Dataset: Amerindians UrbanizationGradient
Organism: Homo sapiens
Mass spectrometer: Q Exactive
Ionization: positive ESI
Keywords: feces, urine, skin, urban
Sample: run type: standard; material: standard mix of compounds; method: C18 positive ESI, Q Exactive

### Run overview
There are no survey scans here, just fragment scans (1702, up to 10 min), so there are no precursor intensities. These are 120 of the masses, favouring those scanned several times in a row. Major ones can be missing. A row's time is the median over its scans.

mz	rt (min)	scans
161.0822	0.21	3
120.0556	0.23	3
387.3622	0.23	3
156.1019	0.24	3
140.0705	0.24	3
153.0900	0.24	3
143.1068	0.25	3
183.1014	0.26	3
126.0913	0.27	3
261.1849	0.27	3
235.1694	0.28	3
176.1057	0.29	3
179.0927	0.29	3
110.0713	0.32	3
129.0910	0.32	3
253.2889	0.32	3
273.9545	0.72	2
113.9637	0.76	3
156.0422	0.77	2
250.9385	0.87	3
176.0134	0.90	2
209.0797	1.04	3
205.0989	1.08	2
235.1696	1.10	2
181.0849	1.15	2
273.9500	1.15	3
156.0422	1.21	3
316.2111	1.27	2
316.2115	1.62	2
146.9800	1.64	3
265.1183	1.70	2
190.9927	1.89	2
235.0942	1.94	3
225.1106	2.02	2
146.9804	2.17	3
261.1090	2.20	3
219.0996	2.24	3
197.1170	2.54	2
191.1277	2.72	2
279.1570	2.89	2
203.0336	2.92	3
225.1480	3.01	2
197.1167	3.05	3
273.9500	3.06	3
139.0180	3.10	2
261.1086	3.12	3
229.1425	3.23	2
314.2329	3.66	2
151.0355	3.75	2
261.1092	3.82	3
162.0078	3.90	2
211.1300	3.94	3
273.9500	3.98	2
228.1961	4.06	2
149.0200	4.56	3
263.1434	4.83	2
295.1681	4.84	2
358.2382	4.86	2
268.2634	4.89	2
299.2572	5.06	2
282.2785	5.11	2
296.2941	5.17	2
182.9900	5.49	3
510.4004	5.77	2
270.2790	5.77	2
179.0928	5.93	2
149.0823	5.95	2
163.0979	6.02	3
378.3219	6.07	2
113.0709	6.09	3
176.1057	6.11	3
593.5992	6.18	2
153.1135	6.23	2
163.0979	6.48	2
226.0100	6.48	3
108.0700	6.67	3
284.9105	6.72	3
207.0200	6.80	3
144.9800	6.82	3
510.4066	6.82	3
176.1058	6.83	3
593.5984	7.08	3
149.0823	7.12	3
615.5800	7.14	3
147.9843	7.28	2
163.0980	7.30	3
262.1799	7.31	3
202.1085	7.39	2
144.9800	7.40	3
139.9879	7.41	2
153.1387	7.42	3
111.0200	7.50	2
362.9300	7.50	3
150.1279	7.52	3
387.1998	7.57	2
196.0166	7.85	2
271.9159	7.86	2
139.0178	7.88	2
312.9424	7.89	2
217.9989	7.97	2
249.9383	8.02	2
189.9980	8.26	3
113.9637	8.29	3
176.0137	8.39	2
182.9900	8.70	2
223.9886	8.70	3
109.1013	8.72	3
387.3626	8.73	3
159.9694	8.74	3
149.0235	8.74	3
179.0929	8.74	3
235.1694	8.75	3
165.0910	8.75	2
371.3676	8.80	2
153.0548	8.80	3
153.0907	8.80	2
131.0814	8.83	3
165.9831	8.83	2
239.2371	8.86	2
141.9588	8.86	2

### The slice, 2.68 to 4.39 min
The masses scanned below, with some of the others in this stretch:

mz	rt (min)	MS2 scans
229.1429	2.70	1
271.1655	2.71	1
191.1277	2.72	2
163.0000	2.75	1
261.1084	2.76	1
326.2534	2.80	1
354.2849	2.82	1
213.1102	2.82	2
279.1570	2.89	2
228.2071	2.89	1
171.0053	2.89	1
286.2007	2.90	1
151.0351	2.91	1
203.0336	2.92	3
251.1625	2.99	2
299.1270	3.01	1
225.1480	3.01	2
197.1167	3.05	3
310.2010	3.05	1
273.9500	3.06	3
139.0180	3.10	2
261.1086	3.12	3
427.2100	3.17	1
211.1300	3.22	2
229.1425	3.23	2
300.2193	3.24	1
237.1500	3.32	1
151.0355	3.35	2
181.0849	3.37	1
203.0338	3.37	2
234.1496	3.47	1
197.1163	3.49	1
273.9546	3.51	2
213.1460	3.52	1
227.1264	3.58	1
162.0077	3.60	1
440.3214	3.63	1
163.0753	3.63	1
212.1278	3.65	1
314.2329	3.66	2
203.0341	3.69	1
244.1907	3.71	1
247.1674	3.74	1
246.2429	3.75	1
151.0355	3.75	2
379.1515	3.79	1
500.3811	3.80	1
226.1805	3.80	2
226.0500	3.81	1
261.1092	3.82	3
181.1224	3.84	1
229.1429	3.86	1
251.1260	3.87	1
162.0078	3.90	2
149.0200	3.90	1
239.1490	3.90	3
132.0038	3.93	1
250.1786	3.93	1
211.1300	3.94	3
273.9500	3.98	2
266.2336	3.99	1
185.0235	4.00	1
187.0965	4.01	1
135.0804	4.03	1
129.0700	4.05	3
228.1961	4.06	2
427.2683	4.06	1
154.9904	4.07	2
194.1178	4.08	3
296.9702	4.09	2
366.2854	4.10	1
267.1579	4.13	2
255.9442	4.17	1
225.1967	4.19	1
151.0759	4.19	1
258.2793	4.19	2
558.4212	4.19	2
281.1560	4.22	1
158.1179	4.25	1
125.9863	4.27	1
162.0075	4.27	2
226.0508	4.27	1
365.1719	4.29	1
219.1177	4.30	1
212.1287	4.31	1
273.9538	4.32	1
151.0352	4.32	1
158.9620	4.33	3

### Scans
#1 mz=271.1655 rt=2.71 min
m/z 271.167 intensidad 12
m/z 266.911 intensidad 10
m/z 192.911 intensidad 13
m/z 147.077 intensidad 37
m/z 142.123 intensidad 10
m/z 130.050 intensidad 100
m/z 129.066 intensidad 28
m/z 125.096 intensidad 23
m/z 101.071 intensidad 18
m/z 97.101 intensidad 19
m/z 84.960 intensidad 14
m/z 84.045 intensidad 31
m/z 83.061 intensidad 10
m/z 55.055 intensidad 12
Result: C13H22N2O4, seen as [M+H]+: FA 8:1 amide of glutamine. Class: N-acyl amide.
Annotated peaks: 55.055: C4H7+; 83.061: C4H7N2+ loss of C9H16O4; 84.045: C4H6NO+ loss of C9H17NO3; 97.101: C7H13+ loss of C6H10N2O4; 101.071: C4H9N2O+ loss of C9H14O3; 125.096: C8H13O+ loss of C5H10N2O3; 129.066: C5H9N2O2+ loss of C8H14O2; 130.050: C5H8NO3+ loss of C8H15NO; 142.123: C8H16NO+ loss of C5H7NO3; 147.077: C5H11N2O3+ loss of C8H12O; 271.167: C13H23N2O4+ (precursor)

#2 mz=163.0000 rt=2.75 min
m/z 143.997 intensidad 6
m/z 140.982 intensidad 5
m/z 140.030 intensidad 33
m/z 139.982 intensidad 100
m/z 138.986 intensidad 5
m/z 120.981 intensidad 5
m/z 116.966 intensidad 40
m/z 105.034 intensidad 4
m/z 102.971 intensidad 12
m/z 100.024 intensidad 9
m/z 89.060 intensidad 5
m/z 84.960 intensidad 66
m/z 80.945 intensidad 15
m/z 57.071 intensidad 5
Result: Reads as inorganic or metal-containing ion.

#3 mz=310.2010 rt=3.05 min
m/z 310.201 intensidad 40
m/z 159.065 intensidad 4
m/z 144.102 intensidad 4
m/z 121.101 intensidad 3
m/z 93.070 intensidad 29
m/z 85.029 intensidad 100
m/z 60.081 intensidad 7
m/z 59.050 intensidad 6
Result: The ion is C17H28NO4+. Likely class: Fatty Acyls.
Annotated peaks: 59.050: C3H7O+; 60.081: C3H10N+; 85.029: C4H5O2+; 93.070: C7H9+; 159.065: C7H11O4+ loss of C10H17N; 310.201: C17H28NO4+ (precursor)

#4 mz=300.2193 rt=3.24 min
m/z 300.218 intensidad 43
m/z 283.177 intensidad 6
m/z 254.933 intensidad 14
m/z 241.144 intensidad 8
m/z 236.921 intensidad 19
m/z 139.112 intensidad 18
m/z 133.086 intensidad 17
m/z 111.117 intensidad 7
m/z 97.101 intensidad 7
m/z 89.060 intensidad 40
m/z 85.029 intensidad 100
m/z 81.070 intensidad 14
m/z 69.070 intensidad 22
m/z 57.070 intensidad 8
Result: The ion is C16H30NO4+. Likely class: Fatty Acyls.
Annotated peaks: 57.070: C4H9+; 69.070: C5H9+; 81.070: C6H9+; 85.029: C4H5O2+; 97.101: C7H13+; 111.117: C8H15+ loss of C8H15NO4; 139.112: C9H15O+ loss of C7H15NO3; 241.144: C13H21O4+ loss of C3H9N; 300.218: C16H30NO4+ (precursor)

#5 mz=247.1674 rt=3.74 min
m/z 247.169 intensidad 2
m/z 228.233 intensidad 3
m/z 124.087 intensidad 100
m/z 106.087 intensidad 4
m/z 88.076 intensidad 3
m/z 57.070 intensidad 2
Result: The ion is C12H19N6+.
Annotated peaks: 124.087: C6H10N3+ loss of C6H9N3; 247.169: C12H19N6+ (precursor)

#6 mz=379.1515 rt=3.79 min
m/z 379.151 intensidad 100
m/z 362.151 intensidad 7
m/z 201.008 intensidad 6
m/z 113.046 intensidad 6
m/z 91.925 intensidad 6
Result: Ion formula probably C18H28KO6+. Another ion of the same compound would help confirm this.

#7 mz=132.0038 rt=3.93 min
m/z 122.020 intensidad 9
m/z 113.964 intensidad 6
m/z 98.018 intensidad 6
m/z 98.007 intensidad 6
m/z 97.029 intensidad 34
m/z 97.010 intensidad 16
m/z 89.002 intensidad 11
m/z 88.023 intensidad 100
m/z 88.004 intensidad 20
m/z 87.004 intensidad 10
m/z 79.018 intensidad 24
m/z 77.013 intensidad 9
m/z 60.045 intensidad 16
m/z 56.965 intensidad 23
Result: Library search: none. No formula scored well.

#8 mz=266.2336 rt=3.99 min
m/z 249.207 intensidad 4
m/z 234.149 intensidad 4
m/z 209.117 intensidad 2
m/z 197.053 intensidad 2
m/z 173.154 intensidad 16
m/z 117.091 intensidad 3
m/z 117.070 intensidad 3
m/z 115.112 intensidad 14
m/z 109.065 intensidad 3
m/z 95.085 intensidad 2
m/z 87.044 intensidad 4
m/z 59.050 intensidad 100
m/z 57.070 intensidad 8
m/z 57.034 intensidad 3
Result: Tentatively Tri(propylene glycol) butyl ether, CCCCOCC(C)OCC(C)OCC(C)O or a related isomer (C13H28O4, [M+NH4]+). Likely class: Organooxygen compounds.
Annotated peaks: 57.070: C4H9+; 59.050: C3H7O+; 115.112: C7H15O+; 173.154: C10H21O2+; 249.207: C13H29O4+ loss of NH3
Chance of each structure for C13H28O4 [M+NH4]+: Tri(propylene glycol) butyl ether, CCCCOCC(C)OCC(C)OCC(C)O (0.37); 3-[3-(3-butoxypropoxy)propoxy]propan-1-ol, CCCCOCCCOCCCOCCCO (0.14); not listed (0.49)

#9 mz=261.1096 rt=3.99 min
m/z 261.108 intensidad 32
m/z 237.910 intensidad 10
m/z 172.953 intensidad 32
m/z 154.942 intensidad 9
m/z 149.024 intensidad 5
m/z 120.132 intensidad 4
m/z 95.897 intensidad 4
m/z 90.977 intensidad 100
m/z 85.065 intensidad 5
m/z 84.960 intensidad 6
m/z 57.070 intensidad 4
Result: Reads as inorganic or metal-containing ion.

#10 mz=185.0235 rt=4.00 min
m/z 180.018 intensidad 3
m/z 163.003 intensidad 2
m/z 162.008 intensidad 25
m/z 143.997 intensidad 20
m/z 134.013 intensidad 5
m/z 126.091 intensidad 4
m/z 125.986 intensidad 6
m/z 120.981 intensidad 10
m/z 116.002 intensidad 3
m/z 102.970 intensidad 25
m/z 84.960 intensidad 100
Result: Likely calcium adduct ion: CaC5H9N2O3+.

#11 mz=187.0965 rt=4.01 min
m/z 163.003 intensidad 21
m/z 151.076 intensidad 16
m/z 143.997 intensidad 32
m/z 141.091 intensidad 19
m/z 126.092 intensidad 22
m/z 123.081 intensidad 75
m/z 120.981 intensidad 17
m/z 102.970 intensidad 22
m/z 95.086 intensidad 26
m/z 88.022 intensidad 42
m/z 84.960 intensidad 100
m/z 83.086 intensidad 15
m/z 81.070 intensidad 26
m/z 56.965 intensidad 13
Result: C9H15O4+; most likely C9H14O4 as [M+H]+. No structure assigned. Much of the strong signal is not assigned to this ion.

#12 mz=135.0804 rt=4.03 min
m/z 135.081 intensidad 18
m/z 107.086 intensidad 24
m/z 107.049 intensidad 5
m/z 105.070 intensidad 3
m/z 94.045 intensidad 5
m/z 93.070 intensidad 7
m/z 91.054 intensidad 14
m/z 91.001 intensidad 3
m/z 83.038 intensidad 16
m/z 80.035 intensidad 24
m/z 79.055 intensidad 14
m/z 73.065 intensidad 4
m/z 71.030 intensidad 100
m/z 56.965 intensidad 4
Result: The ion is C9H11O+. Much of the strong signal is not assigned to this ion.

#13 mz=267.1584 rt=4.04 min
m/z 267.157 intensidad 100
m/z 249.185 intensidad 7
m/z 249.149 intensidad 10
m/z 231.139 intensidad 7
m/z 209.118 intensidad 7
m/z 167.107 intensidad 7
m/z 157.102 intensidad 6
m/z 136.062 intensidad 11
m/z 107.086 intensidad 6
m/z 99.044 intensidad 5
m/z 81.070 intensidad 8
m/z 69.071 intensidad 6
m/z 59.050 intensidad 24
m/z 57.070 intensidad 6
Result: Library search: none. No formula scored well. Precursor loses H2O to 249.149. Fragments with one fitting formula: 107.086 C8H11+, 81.070 C6H9+, 69.071 C5H9+, 59.050 C3H7O+, 57.070 C4H9+.

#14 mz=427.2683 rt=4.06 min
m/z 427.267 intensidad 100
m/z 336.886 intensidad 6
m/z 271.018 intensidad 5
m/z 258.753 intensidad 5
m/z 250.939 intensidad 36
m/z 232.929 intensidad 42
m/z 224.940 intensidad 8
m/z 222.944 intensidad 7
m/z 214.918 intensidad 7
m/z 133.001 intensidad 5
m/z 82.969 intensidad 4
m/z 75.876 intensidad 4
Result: Ion formula probably C23H39O7+. This scan alone may not settle the call.

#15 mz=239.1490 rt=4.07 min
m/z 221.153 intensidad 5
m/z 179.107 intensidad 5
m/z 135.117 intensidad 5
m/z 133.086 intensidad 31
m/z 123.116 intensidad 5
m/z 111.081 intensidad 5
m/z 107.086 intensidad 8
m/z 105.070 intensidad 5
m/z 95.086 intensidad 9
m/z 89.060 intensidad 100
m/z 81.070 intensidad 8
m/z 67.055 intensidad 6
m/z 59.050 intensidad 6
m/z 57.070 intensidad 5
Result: [M+H]+ of C10H22O6, probably pentaethylene glycol, OCCOCCOCCOCCOCCO. Likely class: Organooxygen compounds.
Annotated peaks: 57.070: C4H9+ loss of C6H14O6; 59.050: C3H7O+ loss of C7H16O5; 67.055: C5H7+; 81.070: C6H9+; 89.060: C4H9O2+ loss of C6H14O4; 95.086: C7H11+; 105.070: C8H9+; 107.086: C8H11+; 111.081: C7H11O+; 123.116: C9H15+; 133.086: C6H13O3+ loss of C4H10O3
Chance of each structure for C10H22O6 [M+H]+: pentaethylene glycol, OCCOCCOCCOCCOCCO (0.85); not listed (0.15)

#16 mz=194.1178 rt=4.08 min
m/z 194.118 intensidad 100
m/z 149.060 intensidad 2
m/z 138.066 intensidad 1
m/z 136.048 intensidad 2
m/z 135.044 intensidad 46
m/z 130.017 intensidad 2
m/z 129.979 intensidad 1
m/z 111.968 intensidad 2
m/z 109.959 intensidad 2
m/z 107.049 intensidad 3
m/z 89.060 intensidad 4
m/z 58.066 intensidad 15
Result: [M]+ of C11H16NO2; best candidate, uncertain: (4-carboxyphenyl)methyl-trimethylazanium, C[N+](C)(C)Cc1ccc(C(=O)O)cc1.
Annotated peaks: 58.066: C3H8N+ loss of C8H8O2; 107.049: C7H7O+ loss of C4H9NO; 135.044: C8H7O2+ loss of C3H9N; 194.118: C11H16NO2+ (precursor)
Chance of each structure for C11H16NO2 [M]+: (4-carboxyphenyl)methyl-trimethylazanium, C[N+](C)(C)Cc1ccc(C(=O)O)cc1 (0.56); (3-carboxyphenyl)methyl-trimethylazanium, C[N+](C)(C)Cc1cccc(C(=O)O)c1 (0.06); not listed (0.38)

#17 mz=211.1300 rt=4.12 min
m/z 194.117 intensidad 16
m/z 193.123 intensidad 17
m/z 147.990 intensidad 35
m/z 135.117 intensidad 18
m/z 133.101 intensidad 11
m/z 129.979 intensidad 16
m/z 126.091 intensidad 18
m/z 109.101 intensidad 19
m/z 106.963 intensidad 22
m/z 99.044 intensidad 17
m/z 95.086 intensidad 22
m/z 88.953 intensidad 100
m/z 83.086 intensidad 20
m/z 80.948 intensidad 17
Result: Ion formula probably C10H20NaO3+. The call may need more than this one scan. Much of the strong signal is not assigned to this ion.

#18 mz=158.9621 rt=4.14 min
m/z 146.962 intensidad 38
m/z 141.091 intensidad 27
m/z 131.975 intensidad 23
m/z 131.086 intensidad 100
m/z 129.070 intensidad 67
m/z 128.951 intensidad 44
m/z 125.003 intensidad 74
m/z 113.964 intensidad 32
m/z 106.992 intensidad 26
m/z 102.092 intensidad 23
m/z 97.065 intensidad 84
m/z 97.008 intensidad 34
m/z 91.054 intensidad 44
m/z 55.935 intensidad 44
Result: Reads as salt cluster ion.

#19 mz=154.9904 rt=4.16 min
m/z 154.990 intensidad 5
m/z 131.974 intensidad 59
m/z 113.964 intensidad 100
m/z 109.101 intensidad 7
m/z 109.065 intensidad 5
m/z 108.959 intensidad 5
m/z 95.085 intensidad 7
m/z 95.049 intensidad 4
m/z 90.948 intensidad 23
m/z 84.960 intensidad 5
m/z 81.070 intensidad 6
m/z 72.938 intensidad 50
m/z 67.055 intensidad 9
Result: Reads as inorganic or metal-containing ion.

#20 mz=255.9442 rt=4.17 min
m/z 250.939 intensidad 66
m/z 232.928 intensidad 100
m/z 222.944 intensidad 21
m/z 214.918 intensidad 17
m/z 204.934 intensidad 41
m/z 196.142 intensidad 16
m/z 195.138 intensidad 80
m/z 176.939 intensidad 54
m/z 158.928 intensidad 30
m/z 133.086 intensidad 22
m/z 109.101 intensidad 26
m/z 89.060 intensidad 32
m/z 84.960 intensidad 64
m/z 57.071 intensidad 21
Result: Reads as inorganic or metal-containing ion. This scan alone may not settle the call.

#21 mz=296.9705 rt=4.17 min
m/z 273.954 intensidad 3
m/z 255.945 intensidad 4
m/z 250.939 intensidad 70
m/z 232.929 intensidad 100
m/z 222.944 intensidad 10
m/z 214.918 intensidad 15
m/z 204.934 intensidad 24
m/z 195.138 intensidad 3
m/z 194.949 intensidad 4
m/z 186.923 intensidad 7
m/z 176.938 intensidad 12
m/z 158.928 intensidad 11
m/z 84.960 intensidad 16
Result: Reads as inorganic or metal-containing ion.

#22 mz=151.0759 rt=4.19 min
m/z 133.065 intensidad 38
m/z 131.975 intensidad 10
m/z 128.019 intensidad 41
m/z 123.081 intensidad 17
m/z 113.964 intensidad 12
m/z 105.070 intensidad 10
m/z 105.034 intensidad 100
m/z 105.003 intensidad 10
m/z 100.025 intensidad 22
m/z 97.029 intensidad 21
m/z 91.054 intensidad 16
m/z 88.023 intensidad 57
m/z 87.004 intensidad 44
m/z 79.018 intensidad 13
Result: C9H11O2+; most likely C9H10O2 as [M+H]+. No structure assigned.
Annotated peaks: 79.018: C5H3O+ loss of C4H8O; 91.054: C7H7+ loss of C2H4O2; 97.029: C5H5O2+ loss of C4H6; 105.034: C7H5O+ loss of C2H6O; 105.070: C8H9+ loss of CH2O2; 123.081: C8H11O+ loss of CO; 133.065: C9H9O+ loss of H2O
Chance of each structure for C9H10O2 [M+H]+: Hydrocinnamic acid, O=C(O)CCc1ccccc1 (0.13); Phenylacetylcarbinol, CC(=O)C(O)c1ccccc1 (0.11); Benzyl acetate, CC(=O)OCc1ccccc1 (0.04); not listed (0.72)

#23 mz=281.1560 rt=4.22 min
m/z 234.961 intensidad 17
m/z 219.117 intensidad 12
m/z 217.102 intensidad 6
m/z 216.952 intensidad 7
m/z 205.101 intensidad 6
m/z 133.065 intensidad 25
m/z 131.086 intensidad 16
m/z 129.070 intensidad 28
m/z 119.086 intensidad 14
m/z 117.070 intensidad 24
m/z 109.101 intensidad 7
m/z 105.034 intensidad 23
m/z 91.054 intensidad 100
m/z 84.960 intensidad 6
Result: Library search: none. No formula scored well. Fragments with one fitting formula: 131.086 C10H11+, 119.086 C9H11+, 117.070 C9H9+, 109.101 C8H13+, 91.054 C7H7+. Commonly read as 91.054 (benzyl or tropylium), though other structures fit.

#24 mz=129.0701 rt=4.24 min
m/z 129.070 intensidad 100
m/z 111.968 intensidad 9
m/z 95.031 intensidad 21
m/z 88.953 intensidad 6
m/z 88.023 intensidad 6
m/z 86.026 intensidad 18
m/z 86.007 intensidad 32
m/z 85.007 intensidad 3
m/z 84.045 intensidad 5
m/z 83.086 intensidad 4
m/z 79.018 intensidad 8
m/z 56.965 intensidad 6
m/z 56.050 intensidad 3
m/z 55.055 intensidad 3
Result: Ion formula probably C10H9+.

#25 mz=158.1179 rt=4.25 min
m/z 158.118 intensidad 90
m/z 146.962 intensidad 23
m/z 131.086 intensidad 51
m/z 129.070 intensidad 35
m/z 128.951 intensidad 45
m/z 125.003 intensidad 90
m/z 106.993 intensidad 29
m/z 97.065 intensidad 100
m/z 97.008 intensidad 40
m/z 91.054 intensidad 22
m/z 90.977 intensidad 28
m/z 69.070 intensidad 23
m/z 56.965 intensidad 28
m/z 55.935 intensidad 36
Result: The ion is C8H16NO2+.

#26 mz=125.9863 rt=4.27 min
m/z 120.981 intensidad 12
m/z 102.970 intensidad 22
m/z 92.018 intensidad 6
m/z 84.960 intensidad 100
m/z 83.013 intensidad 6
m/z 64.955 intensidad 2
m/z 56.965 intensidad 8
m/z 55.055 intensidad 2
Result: Likely calcium adduct ion: CaC3H4NO2+.

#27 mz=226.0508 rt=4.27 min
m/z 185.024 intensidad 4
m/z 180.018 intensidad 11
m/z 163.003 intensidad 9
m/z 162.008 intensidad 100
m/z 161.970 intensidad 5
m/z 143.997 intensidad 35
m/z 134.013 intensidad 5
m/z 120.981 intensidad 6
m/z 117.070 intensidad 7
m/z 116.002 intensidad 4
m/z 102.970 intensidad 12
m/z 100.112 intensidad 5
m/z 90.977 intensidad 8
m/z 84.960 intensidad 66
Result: Likely calcium adduct ion: CaC7H12N3O3+.

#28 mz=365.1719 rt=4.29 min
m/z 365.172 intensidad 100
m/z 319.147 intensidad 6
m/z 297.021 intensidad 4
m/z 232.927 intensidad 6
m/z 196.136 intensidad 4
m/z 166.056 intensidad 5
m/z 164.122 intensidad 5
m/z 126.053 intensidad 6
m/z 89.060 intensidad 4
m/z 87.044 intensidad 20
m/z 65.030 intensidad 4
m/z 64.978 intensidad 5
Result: Ion formula probably C18H30KO5+. Another ion of the same compound would help confirm this.

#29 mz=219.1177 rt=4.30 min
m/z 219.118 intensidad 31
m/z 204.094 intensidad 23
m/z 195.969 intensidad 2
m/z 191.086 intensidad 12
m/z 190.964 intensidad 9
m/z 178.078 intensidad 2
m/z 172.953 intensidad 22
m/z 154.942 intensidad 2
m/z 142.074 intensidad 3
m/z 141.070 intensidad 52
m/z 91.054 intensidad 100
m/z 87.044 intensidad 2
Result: Ion formula probably C17H15+. Another ion of the same compound would help confirm this.
Annotated peaks: 91.054: C7H7+ loss of C10H8; 141.070: C11H9+ loss of C6H6; 191.086: C15H11+ loss of C2H4; 204.094: C16H12+•; 219.118: C17H15+ (precursor)

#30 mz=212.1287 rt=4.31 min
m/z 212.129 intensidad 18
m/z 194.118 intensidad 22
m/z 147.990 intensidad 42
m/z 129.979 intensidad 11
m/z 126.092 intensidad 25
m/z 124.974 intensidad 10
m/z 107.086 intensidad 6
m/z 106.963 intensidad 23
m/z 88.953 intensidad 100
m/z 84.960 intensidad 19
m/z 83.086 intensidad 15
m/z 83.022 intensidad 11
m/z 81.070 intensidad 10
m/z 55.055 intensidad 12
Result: Ion formula probably C11H18NO3+. Much of the strong signal is not assigned to this ion.

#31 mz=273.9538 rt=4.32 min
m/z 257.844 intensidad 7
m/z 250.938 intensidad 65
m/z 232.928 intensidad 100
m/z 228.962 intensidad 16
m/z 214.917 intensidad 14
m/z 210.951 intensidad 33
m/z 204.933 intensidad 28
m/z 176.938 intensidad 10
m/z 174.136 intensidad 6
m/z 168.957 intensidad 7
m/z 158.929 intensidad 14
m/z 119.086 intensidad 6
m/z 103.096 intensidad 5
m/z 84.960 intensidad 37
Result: Reads as inorganic or metal-containing ion.

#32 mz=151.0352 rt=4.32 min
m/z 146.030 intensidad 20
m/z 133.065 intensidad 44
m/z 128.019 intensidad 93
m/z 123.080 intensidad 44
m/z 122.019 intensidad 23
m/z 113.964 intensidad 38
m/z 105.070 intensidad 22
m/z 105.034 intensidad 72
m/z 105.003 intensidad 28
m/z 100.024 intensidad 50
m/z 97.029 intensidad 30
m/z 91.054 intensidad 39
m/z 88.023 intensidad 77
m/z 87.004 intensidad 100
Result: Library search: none. No formula scored well.

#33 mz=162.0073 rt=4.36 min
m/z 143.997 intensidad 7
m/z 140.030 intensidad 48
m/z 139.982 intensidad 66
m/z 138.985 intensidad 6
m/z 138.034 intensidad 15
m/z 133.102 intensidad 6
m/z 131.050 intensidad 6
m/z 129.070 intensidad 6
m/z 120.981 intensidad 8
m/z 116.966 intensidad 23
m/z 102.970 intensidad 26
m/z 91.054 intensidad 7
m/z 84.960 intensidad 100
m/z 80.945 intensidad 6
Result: Reads as inorganic or metal-containing ion.

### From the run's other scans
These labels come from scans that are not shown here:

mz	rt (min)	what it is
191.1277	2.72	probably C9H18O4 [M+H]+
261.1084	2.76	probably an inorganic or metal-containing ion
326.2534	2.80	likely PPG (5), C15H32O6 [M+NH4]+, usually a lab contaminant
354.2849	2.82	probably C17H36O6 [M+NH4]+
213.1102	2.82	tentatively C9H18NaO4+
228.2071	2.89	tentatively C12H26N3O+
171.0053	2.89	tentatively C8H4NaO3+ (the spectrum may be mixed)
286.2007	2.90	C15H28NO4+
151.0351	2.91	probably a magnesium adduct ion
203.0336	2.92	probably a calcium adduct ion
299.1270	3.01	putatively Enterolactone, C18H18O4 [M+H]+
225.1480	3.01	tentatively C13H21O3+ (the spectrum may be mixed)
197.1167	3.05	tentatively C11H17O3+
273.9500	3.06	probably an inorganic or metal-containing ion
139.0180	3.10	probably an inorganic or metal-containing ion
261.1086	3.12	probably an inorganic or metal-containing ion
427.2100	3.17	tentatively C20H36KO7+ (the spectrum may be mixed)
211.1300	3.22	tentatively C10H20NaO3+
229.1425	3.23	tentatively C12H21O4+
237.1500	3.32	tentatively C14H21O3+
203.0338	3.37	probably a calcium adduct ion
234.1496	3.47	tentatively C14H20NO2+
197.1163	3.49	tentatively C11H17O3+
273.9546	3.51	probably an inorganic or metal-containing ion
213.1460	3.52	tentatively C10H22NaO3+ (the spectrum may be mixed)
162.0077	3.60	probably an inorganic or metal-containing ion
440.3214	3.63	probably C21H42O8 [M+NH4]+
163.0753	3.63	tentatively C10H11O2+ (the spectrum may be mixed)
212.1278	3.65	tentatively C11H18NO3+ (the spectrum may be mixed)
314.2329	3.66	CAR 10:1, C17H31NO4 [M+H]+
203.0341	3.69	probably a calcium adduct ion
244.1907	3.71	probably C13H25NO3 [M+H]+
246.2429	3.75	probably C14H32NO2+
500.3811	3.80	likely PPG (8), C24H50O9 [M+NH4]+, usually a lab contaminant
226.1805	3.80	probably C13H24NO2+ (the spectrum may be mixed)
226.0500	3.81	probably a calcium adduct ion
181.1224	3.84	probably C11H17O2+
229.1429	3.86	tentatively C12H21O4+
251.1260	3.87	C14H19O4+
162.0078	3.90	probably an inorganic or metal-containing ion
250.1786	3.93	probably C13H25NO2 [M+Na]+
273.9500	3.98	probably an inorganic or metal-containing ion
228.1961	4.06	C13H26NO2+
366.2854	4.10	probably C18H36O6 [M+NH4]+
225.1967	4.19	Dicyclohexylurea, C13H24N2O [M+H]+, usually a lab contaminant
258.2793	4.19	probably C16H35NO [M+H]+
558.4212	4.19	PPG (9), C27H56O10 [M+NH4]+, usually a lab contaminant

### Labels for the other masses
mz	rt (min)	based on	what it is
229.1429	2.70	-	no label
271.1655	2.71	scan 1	putatively FA 8:1 amide of glutamine, C13H22N2O4 [M+H]+
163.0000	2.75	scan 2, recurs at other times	probably an inorganic or metal-containing ion (perhaps background, or a peak's tail)
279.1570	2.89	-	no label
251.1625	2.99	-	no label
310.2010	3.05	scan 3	C17H28NO4+
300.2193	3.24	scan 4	C16H30NO4+
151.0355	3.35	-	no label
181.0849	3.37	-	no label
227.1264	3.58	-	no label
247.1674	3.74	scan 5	C12H19N6+
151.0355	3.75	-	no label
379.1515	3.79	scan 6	tentatively C18H28KO6+
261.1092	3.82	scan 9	probably an inorganic or metal-containing ion
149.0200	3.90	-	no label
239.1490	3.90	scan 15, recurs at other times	likely pentaethylene glycol, C10H22O6 [M+H]+, usually a lab contaminant (perhaps background, or a peak's tail)
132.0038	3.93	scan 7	no label
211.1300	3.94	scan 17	tentatively C10H20NaO3+ (the spectrum may be mixed)
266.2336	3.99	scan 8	tentatively Tri(propylene glycol) butyl ether or an isomer, C13H28O4 [M+NH4]+, usually a lab contaminant
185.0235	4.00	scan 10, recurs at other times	probably a calcium adduct ion (perhaps background, or a peak's tail)
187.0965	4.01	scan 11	probably C9H14O4 [M+H]+ (the spectrum may be mixed)
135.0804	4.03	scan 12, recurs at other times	probably C9H11O+ (the spectrum may be mixed) (perhaps background, or a peak's tail)
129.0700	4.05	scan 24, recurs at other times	tentatively C10H9+ (perhaps background, or a peak's tail)
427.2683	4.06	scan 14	tentatively C23H39O7+
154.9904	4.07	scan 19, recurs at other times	probably an inorganic or metal-containing ion (perhaps background, or a peak's tail)
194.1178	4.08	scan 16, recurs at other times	tentatively (4-carboxyphenyl)methyl-trimethylazanium, C11H16NO2 [M]+, usually a lab contaminant (perhaps background, or a peak's tail)
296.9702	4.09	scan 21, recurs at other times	probably an inorganic or metal-containing ion (perhaps background, or a peak's tail)
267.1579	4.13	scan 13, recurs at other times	no label (perhaps background, or a peak's tail)
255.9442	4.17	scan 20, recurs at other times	probably an inorganic or metal-containing ion (perhaps background, or a peak's tail)
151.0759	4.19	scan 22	probably C9H10O2 [M+H]+
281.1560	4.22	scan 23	no label
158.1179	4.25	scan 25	probably C8H16NO2+
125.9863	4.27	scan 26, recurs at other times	probably a calcium adduct ion (perhaps background, or a peak's tail)
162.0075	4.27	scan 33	probably an inorganic or metal-containing ion
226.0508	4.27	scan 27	probably a calcium adduct ion
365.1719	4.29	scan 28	tentatively C18H30KO5+
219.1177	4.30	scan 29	tentatively C17H15+
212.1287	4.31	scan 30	tentatively C11H18NO3+ (the spectrum may be mixed)
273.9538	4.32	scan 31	probably an inorganic or metal-containing ion
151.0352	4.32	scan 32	no label
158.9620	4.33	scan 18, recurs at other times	probably a salt cluster ion (perhaps background, or a peak's tail)